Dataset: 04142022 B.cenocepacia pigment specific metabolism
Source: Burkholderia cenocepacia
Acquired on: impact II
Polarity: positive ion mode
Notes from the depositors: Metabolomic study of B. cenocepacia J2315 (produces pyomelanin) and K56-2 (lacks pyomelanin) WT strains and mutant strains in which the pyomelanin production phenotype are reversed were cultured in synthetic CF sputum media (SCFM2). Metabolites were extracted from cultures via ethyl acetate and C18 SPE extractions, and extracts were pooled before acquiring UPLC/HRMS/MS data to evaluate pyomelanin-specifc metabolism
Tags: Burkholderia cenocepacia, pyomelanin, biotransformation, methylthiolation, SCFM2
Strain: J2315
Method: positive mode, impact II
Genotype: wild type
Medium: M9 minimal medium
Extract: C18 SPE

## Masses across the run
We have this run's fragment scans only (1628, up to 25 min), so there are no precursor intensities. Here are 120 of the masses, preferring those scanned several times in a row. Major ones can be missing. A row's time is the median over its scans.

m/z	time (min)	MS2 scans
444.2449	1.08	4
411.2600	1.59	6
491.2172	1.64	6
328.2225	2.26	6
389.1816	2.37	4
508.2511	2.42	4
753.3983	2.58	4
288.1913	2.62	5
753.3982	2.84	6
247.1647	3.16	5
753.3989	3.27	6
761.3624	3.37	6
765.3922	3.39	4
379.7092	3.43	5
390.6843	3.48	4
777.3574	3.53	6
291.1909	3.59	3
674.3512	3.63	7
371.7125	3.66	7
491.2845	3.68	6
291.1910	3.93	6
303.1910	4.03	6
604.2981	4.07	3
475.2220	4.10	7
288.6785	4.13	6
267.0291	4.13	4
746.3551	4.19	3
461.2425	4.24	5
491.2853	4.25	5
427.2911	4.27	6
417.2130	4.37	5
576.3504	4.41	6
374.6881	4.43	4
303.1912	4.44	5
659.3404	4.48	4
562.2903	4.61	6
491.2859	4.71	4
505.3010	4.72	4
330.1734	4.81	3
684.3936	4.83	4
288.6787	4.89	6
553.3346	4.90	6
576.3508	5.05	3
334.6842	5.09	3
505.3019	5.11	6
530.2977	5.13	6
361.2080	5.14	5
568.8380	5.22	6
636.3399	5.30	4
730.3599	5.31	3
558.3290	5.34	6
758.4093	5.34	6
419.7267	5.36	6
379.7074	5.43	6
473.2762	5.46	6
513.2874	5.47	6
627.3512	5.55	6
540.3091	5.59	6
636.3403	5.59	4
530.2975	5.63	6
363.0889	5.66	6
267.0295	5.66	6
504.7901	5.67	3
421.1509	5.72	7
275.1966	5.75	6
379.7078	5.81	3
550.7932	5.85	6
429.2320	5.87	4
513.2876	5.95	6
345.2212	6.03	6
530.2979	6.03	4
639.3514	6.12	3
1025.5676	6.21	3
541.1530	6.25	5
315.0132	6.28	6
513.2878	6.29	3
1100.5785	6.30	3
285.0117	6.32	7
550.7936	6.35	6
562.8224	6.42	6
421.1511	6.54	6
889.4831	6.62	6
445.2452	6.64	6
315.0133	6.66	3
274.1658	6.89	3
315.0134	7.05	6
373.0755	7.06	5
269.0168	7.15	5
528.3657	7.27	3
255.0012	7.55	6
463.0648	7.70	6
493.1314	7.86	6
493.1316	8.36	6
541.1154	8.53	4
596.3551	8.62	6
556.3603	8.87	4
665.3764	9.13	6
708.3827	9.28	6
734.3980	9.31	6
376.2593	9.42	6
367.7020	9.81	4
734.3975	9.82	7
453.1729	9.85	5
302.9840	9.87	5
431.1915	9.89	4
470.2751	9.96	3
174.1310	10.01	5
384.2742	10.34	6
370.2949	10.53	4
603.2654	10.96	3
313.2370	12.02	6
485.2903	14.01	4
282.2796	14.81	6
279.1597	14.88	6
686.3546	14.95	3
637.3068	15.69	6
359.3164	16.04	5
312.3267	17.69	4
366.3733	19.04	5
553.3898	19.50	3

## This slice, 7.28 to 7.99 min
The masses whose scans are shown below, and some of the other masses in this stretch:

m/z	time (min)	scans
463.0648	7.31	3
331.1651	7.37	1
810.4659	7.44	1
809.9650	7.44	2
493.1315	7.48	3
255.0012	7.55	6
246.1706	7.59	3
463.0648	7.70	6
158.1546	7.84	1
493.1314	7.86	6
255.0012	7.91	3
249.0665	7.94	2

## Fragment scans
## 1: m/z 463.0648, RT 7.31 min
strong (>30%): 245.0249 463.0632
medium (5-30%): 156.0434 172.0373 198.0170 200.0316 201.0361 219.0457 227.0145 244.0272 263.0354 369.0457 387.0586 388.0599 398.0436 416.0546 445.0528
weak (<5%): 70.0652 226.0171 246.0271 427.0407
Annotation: Tentative formulas, best first: C23H10F3N4O4+ 0.27. Low-mass fragments fit 70.0652 C4H8N+.

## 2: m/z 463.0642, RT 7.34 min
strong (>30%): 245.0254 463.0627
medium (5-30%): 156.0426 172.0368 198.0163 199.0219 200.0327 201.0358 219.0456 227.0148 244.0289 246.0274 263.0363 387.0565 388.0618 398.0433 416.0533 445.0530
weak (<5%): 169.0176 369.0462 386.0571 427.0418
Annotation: Ion C18H11ClF3N8O2+; neutral C18H10ClF3N8O2, RDBE 16; structure open.
Annotated peaks: 463.0627 C18H11ClF3N8O2+ precursor; 445.0530 C18H9ClF3N8O+ (loss of H2O); 427.0418 C18H7ClF3N8+ (loss of 2 H2O); 416.0533 C17H8ClF3N8+•; 386.0571 C16H10ClFN7O2+ (loss of C2HF2N); 244.0289 C9H8ClFN3O2+; 199.0219 C7H2F3N4+

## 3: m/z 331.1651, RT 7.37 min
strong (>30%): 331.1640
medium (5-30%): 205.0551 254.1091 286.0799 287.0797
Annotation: Tentative composition C18H23N2O4+.

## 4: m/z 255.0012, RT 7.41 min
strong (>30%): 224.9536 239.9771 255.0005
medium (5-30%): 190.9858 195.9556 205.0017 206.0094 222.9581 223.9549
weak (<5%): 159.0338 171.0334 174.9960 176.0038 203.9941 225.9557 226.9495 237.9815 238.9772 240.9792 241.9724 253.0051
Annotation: Reads as inorganic or metal-containing ion.

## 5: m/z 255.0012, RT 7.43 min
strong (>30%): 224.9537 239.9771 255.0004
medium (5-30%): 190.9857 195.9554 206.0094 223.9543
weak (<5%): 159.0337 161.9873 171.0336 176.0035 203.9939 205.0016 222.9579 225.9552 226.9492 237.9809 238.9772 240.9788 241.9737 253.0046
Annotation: Reads as inorganic or metal-containing ion.

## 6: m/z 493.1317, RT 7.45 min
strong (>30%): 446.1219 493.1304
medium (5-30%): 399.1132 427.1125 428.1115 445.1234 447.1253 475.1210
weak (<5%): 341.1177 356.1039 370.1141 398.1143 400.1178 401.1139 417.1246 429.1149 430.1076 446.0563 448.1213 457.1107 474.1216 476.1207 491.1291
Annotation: Level 4: C18H18F2N10O3S | [M+H]+.
Annotated peaks: 493.1304 C18H19F2N10O3S+ precursor; 475.1210 C18H17F2N10O2S+ (loss of H2O); 457.1107 C18H15F2N10OS+ (loss of 2 H2O); 446.1219 C17H16F2N10OS+•; 428.1115 C16H16N10O3S+•; 427.1125 C15H17F2N8O3S+ (loss of C3H2N2); 370.1141 C15H18F2N5O2S+

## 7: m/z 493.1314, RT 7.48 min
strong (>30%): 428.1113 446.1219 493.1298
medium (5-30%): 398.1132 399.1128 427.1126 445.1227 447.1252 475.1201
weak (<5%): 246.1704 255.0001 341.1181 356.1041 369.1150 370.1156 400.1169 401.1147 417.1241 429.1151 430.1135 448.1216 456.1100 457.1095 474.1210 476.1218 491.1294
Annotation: Tentative formulas, best first: C22H20F3N4O6+ 0.16. Mass differences fit H2O to 475.1201.

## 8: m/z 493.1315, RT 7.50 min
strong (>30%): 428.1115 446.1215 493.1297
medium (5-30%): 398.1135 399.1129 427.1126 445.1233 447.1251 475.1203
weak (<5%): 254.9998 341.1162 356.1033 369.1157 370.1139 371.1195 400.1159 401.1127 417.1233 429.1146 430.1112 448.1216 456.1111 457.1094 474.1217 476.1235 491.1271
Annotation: Mass differences fit H2O to 475.1203.

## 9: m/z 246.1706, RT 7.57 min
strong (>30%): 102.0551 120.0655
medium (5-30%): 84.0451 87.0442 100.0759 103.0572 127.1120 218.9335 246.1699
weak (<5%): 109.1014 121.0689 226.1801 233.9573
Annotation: Ion formula C12H24NO4+; adduct and structure open.
Annotated peaks: 246.1699 C12H24NO4+ precursor; 127.1120 C8H15O+; 120.0655 C4H10NO3+; 109.1014 C8H13+; 102.0551 C4H8NO2+; 100.0759 C5H10NO+; 87.0442 C4H7O2+; 84.0451 C4H6NO+

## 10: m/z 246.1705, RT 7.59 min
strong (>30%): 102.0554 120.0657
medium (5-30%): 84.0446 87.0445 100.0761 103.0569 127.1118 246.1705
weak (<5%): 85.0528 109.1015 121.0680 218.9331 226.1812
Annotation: Ion formula C12H24NO4+; adduct and structure open.
Annotated peaks: 246.1705 C12H24NO4+ precursor; 127.1118 C8H15O+; 120.0657 C4H10NO3+; 102.0554 C4H8NO2+; 100.0761 C5H10NO+; 87.0445 C4H7O2+; 84.0446 C4H6NO+

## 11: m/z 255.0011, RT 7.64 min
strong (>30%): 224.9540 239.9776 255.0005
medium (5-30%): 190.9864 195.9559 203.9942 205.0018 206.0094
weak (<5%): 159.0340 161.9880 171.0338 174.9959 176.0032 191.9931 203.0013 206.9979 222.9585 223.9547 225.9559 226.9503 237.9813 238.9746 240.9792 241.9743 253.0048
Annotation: Reads as inorganic or metal-containing ion.

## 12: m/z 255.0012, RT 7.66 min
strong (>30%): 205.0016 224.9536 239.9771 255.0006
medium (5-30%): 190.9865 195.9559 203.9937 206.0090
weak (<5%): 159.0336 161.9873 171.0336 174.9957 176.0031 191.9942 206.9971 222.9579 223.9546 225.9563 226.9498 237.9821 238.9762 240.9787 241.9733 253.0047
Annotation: Reads as inorganic or metal-containing ion.

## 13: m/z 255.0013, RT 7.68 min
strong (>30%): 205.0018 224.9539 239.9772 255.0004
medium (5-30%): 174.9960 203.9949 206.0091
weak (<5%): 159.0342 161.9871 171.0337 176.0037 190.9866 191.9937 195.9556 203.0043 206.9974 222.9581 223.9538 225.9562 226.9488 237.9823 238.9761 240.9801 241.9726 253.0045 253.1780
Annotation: Reads as inorganic or metal-containing ion. A better scan would help confirm this.

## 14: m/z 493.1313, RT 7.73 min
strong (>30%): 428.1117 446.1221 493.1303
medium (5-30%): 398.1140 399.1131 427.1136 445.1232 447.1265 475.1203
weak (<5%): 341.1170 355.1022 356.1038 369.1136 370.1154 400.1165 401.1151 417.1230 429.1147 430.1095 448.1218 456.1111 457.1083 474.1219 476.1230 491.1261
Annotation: Tentative formulas, best first: C22H20F3N4O6+ 0.48. Mass differences fit H2O to 475.1203.

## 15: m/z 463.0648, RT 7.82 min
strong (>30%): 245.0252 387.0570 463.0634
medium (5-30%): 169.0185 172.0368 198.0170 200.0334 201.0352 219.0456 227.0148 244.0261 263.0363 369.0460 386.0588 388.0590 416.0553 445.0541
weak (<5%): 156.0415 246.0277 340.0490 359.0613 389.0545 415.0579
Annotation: Tentative formulas, best first: C23H10F3N4O4+ 0.27. Mass differences fit H2O to 445.0541.

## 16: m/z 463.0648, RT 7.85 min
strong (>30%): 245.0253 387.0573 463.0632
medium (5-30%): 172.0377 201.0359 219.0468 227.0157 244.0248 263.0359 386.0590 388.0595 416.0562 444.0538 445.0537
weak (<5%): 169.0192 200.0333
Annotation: Tentative formulas, best first: C23H10F3N4O4+ 0.21. Mass differences fit H2O to 445.0537.

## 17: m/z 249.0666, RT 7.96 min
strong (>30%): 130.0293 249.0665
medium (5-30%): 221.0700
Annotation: Tentatively Tryptanthrin, O=C1c2ccccc2-n2c1nc1ccccc1c2=O (C15H8N2O2, [M+H]+).
Candidates for C15H8N2O2 [M+H]+, with the chance of each: Tryptanthrin, O=C1c2ccccc2-n2c1nc1ccccc1c2=O (59%); something else (41%)

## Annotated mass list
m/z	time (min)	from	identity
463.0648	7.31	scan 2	C18H11ClF3N8O2+
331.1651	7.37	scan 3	tentatively C18H23N2O4+
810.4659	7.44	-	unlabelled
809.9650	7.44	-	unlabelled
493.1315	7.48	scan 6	probably C18H18F2N10O3S [M+H]+
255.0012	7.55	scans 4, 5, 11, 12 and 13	probably an inorganic or metal-containing ion
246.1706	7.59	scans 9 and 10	C12H24NO4+
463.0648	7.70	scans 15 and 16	unlabelled
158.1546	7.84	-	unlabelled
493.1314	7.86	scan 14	unlabelled
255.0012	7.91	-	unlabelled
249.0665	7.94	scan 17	tentatively Tryptanthrin, C15H8N2O2 [M+H]+